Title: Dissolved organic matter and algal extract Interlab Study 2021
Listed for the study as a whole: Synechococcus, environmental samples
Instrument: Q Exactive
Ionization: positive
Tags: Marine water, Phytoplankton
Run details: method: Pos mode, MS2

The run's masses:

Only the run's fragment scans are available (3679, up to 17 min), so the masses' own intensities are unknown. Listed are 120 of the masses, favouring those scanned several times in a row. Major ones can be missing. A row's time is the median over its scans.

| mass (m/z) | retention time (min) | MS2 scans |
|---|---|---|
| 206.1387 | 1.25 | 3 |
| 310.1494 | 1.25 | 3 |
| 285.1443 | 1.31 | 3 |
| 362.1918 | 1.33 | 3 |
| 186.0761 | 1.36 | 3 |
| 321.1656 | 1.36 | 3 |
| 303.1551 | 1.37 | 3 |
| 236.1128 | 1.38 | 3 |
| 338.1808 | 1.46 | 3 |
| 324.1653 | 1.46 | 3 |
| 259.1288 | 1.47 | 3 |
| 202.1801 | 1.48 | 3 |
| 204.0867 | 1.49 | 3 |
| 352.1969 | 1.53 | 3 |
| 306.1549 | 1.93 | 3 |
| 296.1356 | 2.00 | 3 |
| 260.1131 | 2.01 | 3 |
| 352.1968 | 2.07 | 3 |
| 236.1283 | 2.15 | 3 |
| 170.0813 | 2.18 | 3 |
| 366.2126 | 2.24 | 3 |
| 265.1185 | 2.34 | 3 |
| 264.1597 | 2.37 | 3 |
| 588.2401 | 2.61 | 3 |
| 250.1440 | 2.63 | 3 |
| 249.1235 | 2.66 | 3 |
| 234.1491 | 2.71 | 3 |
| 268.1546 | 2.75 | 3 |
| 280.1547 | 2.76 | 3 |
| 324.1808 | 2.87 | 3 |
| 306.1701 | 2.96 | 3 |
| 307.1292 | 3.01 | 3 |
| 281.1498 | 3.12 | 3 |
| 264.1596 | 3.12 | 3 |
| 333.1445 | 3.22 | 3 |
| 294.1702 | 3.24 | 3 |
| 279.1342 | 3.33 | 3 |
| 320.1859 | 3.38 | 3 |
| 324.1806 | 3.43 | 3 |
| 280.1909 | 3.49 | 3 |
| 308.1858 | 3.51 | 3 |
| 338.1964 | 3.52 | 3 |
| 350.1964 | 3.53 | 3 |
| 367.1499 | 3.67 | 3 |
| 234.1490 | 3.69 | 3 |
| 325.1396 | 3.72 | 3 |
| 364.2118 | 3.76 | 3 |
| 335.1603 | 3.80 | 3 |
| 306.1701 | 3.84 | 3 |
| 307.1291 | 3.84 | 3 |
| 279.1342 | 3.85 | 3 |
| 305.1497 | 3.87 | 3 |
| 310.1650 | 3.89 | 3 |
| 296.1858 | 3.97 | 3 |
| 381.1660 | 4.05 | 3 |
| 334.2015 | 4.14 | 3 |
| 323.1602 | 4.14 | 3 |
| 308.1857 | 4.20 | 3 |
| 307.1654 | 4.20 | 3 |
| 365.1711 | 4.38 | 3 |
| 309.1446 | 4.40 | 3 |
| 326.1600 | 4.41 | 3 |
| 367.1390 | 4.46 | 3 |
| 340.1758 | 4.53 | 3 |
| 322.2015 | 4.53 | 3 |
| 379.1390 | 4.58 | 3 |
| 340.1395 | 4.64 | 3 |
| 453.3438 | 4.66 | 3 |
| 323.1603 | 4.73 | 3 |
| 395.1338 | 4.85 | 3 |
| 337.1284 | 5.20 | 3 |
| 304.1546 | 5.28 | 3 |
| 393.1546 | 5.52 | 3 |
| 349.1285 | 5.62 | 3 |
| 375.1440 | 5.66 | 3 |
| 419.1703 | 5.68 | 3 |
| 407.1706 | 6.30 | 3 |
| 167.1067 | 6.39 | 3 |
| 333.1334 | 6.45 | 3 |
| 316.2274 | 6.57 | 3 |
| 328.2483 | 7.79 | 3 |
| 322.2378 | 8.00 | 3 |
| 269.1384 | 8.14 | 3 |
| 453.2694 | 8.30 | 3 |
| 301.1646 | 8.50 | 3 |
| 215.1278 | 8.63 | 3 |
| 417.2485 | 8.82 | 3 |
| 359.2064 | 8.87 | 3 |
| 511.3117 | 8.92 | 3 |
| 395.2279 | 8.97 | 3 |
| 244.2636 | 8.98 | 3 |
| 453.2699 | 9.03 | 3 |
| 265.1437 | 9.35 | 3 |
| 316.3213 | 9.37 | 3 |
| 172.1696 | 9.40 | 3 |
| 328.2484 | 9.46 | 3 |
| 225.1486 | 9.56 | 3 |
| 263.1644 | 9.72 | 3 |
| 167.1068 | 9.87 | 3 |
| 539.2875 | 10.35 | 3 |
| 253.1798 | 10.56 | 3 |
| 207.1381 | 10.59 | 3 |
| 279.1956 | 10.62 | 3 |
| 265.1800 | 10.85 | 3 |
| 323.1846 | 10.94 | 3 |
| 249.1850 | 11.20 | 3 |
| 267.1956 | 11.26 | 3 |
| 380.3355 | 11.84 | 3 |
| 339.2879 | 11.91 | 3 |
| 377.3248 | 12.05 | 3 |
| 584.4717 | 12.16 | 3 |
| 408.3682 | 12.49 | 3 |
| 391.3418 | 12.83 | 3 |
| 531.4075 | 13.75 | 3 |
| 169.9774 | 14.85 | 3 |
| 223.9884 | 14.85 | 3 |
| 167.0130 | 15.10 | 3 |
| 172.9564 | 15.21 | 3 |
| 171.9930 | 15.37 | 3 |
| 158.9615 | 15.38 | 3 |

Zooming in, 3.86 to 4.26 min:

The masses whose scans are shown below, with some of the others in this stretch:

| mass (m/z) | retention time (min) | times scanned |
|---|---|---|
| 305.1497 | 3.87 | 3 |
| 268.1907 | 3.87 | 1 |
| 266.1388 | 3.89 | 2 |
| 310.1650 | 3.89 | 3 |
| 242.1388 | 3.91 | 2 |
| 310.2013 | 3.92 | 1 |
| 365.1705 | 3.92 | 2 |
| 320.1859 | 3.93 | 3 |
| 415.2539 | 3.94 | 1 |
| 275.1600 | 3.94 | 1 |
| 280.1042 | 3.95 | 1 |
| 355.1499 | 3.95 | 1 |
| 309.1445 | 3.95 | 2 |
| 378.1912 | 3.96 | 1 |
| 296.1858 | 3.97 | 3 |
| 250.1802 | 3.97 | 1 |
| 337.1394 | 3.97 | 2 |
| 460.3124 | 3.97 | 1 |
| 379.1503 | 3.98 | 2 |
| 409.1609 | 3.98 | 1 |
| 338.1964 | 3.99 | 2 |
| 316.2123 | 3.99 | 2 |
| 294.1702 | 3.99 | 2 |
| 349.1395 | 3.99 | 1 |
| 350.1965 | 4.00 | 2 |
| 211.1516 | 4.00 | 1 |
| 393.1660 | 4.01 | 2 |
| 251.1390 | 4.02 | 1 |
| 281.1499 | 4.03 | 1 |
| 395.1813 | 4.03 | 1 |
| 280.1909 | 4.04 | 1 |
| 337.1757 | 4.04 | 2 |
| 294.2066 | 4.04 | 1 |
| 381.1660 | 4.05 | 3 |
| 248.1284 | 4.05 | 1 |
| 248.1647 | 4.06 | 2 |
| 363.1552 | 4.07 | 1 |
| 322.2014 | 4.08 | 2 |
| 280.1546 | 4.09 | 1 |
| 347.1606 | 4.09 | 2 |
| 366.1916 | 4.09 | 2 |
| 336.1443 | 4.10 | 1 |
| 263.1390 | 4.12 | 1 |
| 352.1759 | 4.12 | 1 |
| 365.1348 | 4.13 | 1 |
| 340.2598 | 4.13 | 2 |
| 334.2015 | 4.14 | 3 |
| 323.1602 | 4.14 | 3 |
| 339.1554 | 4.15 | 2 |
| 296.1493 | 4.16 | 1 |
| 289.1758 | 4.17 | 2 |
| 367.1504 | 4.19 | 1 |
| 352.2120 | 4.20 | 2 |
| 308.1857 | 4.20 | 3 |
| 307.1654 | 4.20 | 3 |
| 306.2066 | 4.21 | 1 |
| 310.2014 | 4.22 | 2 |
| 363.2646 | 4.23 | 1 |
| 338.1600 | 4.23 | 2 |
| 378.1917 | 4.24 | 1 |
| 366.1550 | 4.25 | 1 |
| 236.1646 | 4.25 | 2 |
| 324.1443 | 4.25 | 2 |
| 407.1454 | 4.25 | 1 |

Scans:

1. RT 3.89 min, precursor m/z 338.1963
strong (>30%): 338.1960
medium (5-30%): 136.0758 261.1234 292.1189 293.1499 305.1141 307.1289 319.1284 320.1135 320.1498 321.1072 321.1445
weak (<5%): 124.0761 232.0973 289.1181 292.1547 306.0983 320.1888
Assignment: Best ion formula, uncertain: C18H28NO5+. A better scan would help confirm this.

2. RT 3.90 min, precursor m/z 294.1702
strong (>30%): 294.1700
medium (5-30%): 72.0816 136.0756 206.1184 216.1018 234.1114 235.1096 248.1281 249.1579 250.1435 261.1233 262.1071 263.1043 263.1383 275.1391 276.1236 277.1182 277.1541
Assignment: Best ion formula, uncertain: C16H24NO4+. A better scan would help confirm this.

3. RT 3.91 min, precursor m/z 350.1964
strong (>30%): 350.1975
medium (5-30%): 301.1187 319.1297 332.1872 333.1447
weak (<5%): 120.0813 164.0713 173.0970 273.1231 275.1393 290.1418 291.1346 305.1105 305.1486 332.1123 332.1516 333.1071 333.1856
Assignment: Best ion formula, uncertain: C19H28NO5+. A better scan would help confirm this.

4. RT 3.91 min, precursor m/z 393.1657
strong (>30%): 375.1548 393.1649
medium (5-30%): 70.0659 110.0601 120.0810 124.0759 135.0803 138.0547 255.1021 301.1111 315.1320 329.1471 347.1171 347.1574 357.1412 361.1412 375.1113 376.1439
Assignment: Best ion formula, uncertain: C19H25N2O7+. Confidence 0.78.
Fragment ions: m/z 70.0659 C4H8N+ | m/z 110.0601 C6H8NO+ | m/z 120.0810 C8H10N+ | m/z 124.0759 C7H10NO+ | m/z 135.0803 C9H11O+ | m/z 138.0547 C7H8NO2+ | m/z 255.1021 C16H15O3+ | m/z 315.1320 C14H21NO7+• | m/z 329.1471 C15H23NO7+• | m/z 361.1412 C18H21N2O6+ | m/z 375.1548 C19H23N2O6+ | m/z 393.1649 C19H25N2O7+ precursor

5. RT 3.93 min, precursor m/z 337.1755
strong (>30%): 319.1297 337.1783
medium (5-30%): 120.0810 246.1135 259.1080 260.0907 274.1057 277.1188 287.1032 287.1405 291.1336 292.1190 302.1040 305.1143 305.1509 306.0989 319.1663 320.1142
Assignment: Best ion formula, uncertain: C17H25N2O5+. This ion alone may not settle the call. Confidence 0.50.
Fragment ions: m/z 120.0810 C8H10N+ | m/z 246.1135 C14H16NO3+ | m/z 259.1080 C14H15N2O3+ | m/z 277.1188 C14H17N2O4+ | m/z 287.1405 C16H19N2O3+ | m/z 292.1190 C15H18NO5+ | m/z 305.1509 C16H21N2O4+ | m/z 319.1663 C17H23N2O4+ | m/z 337.1783 C17H25N2O5+ precursor

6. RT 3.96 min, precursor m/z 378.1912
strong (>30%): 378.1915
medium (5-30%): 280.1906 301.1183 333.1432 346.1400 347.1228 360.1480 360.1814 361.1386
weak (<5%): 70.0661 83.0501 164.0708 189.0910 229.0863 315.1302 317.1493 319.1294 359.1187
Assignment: Best ion formula, uncertain: C20H28NO6+.

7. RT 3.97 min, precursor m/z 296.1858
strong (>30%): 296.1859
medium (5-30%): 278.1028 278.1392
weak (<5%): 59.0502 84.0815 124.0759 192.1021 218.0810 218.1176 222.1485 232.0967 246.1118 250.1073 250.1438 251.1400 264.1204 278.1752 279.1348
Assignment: Ion formula C16H26NO4+; adduct and structure open. A better scan would help confirm this.

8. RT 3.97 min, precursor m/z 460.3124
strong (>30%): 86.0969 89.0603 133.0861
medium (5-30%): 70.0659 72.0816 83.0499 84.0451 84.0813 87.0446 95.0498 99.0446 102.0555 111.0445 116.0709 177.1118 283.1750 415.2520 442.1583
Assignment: Best ion formula, uncertain: C20H46NO10+. A better scan would help confirm this. Confidence 0.85.
Fragment ions: m/z 83.0499 C5H7O+ | m/z 87.0446 C4H7O2+ | m/z 89.0603 C4H9O2+ | m/z 95.0498 C6H7O+ | m/z 99.0446 C5H7O2+ | m/z 111.0445 C6H7O2+ | m/z 177.1118 C8H17O4+ | m/z 283.1750 C12H27O7+

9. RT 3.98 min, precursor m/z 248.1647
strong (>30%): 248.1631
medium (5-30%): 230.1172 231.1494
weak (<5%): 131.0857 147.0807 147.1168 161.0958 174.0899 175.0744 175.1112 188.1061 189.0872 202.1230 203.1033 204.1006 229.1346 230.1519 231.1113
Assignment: Neutral losses: C2H6O to 202.1230. Fragments with one fitting formula: 147.1168 C11H15+, 131.0857 C10H11+.

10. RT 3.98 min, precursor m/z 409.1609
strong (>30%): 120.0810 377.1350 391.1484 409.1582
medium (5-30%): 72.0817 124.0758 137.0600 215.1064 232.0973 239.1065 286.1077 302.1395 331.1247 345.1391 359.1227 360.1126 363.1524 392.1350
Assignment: Neutral losses: NH3 to 392.1350, CH4O to 377.1350. Formula candidates: C20H26FN2O4S+ 0.75. Top candidate: [M+H]+ of C20H25FN2O4S. If C20H26FN2O4S+: assigned ions: 392.1350 C20H23FNO4S+, 391.1484 C20H24FN2O3S+, 377.1350 C19H22FN2O3S+, 359.1227 C19H20FN2O2S+, 232.0973 C13H14NO3+, 215.1064 C14H15O2+, 137.0600 C8H9O2+, 124.0758 C7H10NO+, 120.0810 C8H10N+, 72.0817 C4H10N+.

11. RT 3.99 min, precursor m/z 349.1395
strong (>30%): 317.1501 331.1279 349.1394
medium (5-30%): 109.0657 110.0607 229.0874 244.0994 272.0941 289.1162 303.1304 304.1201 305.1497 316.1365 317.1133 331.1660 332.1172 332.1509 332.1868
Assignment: Best ion formula, uncertain: C17H21N2O6+.

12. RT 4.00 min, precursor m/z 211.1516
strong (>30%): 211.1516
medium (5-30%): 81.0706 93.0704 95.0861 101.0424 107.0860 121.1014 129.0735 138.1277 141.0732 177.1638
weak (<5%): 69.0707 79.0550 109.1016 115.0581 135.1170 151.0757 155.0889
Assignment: Neutral losses: H2S to 177.1638, C4H8 to 155.0889. Fragments with one fitting formula: 135.1170 C10H15+, 109.1016 C8H13+, 107.0860 C8H11+, 95.0861 C7H11+, 93.0704 C7H9+, 81.0706 C6H9+, 79.0550 C6H7+, 69.0707 C5H9+.

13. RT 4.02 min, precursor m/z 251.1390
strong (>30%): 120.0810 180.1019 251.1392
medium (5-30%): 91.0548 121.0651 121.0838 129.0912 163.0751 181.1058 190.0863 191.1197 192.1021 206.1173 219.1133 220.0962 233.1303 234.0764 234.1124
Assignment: [M+H]+ of C13H18N2O3; a weak lead is COC(=O)C(Cc1ccccc1)NC(=O)C(C)N or something close to it. Confidence 0.60. Likely class: Carboxylic acids and derivatives.
Fragment ions: m/z 91.0548 C7H7+ | m/z 120.0810 C8H10N+ | m/z 121.0651 C8H9O+ | m/z 129.0912 C7H13O2+ | m/z 163.0751 C10H11O2+ | m/z 180.1019 C10H14NO2+ | m/z 190.0863 C11H12NO2+ | m/z 192.1021 C11H14NO2+ | m/z 206.1173 C12H16NO2+ | m/z 219.1133 C12H15N2O2+ | m/z 234.1124 C13H16NO3+ | m/z 251.1392 C13H19N2O3+ precursor

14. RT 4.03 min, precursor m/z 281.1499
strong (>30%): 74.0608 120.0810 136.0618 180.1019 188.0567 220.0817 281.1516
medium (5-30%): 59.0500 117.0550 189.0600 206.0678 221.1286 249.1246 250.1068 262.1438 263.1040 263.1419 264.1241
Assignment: Likely formula C14H20N2O4 ([M+H]+, ion C14H21N2O4+). Confidence 0.98. Likely class: Carboxylic acids and derivatives.
Fragment ions: m/z 59.0500 C3H7O+ | m/z 74.0608 C3H8NO+ | m/z 117.0550 C5H9O3+ | m/z 120.0810 C8H10N+ | m/z 136.0618 C4H10NO4+ | m/z 180.1019 C10H14NO2+ | m/z 221.1286 C12H17N2O2+ | m/z 249.1246 C13H17N2O3+ | m/z 264.1241 C14H18NO4+ | m/z 281.1516 C14H21N2O4+ precursor

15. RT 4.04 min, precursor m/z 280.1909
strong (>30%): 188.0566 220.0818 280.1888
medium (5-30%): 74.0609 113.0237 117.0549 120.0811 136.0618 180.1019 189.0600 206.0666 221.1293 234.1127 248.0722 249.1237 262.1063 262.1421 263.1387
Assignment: Fragments with one fitting formula: 120.0811 C8H10N+, 117.0549 C5H9O3+, 113.0237 C5H5O3+, 74.0609 C3H8NO+.

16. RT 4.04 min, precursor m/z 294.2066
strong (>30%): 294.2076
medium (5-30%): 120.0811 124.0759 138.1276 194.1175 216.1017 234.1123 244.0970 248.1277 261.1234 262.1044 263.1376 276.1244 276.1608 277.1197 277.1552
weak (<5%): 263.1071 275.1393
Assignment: Likely formula C17H27NO3 ([M+H]+, ion C17H28NO3+).

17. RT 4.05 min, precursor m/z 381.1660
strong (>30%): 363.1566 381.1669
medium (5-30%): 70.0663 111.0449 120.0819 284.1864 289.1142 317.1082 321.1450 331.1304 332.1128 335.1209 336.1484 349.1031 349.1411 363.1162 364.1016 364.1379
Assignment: Best ion formula, uncertain: C18H25N2O7+. Confidence 0.54.
Fragment ions: m/z 70.0663 C4H8N+ | m/z 111.0449 C6H7O2+ | m/z 120.0819 C8H10N+ | m/z 321.1450 C16H21N2O5+ | m/z 331.1304 C17H19N2O5+ | m/z 332.1128 C17H18NO6+ | m/z 349.1411 C17H21N2O6+ | m/z 363.1566 C18H23N2O6+ | m/z 381.1669 C18H25N2O7+ precursor

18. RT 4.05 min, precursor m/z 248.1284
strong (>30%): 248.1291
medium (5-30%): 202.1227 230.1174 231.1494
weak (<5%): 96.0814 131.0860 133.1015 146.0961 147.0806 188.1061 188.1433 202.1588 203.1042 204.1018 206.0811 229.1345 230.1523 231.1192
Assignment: Likely formula C14H17NO3 ([M+H]+, ion C14H18NO3+). Confidence 0.84.
Fragment ions: m/z 96.0814 C6H10N+ | m/z 131.0860 C10H11+ | m/z 146.0961 C10H12N+ | m/z 147.0806 C10H11O+ | m/z 202.1227 C13H16NO+ | m/z 204.1018 C12H14NO2+ | m/z 206.0811 C11H12NO3+ | m/z 230.1174 C14H16NO2+ | m/z 248.1291 C14H18NO3+ precursor

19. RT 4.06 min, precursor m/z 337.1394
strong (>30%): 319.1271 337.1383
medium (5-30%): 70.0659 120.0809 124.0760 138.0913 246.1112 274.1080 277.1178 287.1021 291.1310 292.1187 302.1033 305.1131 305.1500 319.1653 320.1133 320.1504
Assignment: Neutral losses: NH3 to 320.1133, CH4O to 305.1131, H2O + NH3 to 302.1033, CH3NO to 292.1187. Fragments with one fitting formula: 124.0760 C7H10NO+, 120.0809 C8H10N+, 70.0659 C4H8N+.

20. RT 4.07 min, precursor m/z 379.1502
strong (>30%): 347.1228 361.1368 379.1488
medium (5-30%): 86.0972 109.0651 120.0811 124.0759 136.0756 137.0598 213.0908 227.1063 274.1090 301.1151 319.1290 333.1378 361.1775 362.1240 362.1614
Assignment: Neutral losses: NH3 to 362.1240, C2H4O2 to 319.1290. Fragments with one fitting formula: 124.0759 C7H10NO+, 120.0811 C8H10N+, 109.0651 C7H9O+, 86.0972 C5H12N+.

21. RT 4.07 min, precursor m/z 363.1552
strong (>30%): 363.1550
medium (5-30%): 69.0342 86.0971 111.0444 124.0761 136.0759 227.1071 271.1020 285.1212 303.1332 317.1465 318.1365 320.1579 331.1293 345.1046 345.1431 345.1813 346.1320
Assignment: Best ion formula, uncertain: C18H23N2O6+. A better scan would help confirm this. Confidence 0.82.
Fragment ions: m/z 69.0342 C4H5O+ | m/z 86.0971 C5H12N+ | m/z 111.0444 C6H7O2+ | m/z 124.0761 C7H10NO+ | m/z 136.0759 C8H10NO+ | m/z 227.1071 C15H15O2+ | m/z 285.1212 C13H19NO6+• | m/z 331.1293 C17H19N2O5+ | m/z 363.1550 C18H23N2O6+ precursor

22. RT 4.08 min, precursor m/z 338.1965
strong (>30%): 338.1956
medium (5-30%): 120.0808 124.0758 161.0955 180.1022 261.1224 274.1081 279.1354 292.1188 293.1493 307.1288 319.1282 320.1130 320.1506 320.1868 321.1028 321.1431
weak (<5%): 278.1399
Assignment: Best ion formula, uncertain: C18H28NO5+. A better scan would help confirm this.

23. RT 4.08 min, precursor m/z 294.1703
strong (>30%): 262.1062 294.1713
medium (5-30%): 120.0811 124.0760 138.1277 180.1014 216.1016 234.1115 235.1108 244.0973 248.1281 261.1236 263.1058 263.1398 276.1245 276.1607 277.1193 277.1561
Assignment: Best ion formula, uncertain: C16H24NO4+.

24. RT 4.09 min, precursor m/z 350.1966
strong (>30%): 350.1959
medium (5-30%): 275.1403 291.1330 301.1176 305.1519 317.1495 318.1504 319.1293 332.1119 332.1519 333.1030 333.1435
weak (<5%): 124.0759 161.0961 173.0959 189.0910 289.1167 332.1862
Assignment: Best ion formula, uncertain: C19H28NO5+. A better scan would help confirm this.

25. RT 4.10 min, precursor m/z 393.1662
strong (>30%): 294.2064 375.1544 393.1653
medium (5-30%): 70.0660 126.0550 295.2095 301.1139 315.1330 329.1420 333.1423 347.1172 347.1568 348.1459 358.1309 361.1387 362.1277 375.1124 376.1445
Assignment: Likely calcium adduct ion: CaC16H30N2O5Na+. Confidence 0.59.

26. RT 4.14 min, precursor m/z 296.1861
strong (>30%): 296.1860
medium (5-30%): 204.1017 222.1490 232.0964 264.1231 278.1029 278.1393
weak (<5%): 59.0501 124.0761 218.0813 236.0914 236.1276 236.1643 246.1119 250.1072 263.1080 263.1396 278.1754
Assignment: Best ion formula, uncertain: C16H26NO4+.

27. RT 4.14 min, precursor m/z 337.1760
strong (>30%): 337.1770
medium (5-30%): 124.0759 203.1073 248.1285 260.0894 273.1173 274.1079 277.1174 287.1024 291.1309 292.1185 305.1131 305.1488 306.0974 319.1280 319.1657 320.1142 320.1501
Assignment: Best ion formula, uncertain: C17H25N2O5+. A better scan would help confirm this. Confidence 0.71.
Fragment ions: m/z 124.0759 C7H10NO+ | m/z 203.1073 C13H15O2+ | m/z 248.1285 C14H18NO3+ | m/z 274.1079 C15H16NO4+ | m/z 292.1185 C15H18NO5+ | m/z 319.1657 C17H23N2O4+ | m/z 320.1501 C17H22NO5+ | m/z 337.1770 C17H25N2O5+ precursor

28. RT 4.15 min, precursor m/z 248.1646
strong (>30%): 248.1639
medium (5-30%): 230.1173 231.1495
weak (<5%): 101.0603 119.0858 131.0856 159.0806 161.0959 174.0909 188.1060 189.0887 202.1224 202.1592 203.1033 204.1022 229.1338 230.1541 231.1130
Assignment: Ion formula C15H22NO2+; adduct and structure open.

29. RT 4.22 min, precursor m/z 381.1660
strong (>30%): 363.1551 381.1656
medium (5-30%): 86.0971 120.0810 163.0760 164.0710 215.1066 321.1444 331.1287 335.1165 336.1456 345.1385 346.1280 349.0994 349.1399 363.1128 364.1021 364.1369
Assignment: Best ion formula, uncertain: C18H25N2O7+. Confidence 0.79.
Fragment ions: m/z 86.0971 C5H12N+ | m/z 120.0810 C8H10N+ | m/z 163.0760 C10H11O2+ | m/z 164.0710 C9H10NO2+ | m/z 215.1066 C14H15O2+ | m/z 321.1444 C16H21N2O5+ | m/z 331.1287 C17H19N2O5+ | m/z 336.1456 C17H22NO6+ | m/z 349.1399 C17H21N2O6+ | m/z 363.1551 C18H23N2O6+ | m/z 381.1656 C18H25N2O7+ precursor

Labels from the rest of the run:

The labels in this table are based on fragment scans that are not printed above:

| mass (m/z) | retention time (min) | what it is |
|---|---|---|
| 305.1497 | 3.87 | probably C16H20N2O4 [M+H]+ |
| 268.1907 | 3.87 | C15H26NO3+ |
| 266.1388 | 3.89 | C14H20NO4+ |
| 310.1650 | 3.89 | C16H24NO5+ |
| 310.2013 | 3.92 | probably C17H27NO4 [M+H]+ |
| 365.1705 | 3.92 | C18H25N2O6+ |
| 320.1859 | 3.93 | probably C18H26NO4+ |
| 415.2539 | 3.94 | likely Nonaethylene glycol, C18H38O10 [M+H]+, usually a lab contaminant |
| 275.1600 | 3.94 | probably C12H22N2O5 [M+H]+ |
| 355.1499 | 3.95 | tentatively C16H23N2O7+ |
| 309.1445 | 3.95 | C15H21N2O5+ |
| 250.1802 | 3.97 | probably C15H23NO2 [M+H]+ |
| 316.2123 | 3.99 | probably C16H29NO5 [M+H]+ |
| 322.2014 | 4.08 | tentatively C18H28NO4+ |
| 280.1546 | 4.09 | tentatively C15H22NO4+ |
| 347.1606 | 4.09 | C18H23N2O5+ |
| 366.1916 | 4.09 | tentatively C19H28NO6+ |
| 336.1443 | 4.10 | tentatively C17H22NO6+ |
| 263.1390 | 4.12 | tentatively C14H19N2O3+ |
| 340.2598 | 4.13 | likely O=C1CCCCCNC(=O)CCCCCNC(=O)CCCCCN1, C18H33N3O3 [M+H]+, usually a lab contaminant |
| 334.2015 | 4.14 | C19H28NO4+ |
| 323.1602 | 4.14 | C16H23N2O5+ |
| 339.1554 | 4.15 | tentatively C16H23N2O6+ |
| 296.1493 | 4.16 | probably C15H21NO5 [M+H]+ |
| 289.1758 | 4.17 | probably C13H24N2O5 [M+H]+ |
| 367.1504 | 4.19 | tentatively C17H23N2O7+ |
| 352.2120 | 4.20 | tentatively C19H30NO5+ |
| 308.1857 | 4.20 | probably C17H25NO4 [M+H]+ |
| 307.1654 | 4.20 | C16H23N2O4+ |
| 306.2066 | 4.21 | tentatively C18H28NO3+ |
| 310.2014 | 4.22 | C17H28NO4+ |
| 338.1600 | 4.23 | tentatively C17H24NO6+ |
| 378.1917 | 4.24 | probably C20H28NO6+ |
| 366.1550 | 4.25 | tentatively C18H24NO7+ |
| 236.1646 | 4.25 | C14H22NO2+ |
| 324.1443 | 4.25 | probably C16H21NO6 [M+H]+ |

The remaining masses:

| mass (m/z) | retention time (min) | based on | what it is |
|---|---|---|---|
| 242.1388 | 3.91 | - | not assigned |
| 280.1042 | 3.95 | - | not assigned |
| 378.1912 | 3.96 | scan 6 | tentatively C20H28NO6+ |
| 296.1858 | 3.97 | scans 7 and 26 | probably C16H26NO4+ |
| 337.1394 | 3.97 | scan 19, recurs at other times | not assigned (perhaps background, or a peak's tail) |
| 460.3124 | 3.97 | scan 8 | tentatively C20H46NO10+ |
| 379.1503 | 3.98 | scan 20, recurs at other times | not assigned (perhaps background, or a peak's tail) |
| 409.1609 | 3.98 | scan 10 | not assigned |
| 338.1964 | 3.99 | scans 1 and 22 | tentatively C18H28NO5+ |
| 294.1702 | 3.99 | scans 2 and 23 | tentatively C16H24NO4+ |
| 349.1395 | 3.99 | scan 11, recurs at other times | tentatively C17H21N2O6+ (perhaps background, or a peak's tail) |
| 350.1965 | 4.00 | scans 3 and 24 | tentatively C19H28NO5+ |
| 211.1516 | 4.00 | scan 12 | not assigned |
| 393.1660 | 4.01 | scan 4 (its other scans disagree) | tentatively C19H25N2O7+ |
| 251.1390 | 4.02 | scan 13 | tentatively COC(=O)C(Cc1ccccc1)NC(=O)C(C)N or an isomer, C13H18N2O3 [M+H]+ |
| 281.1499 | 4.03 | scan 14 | probably C14H20N2O4 [M+H]+ |
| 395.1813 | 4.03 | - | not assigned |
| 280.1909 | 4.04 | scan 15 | not assigned |
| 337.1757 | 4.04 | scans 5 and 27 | tentatively C17H25N2O5+ |
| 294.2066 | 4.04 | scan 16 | probably C17H27NO3 [M+H]+ |
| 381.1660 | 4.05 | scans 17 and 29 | tentatively C18H25N2O7+ |
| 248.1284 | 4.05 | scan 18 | probably C14H17NO3 [M+H]+ |
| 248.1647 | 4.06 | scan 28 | probably C15H22NO2+ |
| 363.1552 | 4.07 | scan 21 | tentatively C18H23N2O6+ |
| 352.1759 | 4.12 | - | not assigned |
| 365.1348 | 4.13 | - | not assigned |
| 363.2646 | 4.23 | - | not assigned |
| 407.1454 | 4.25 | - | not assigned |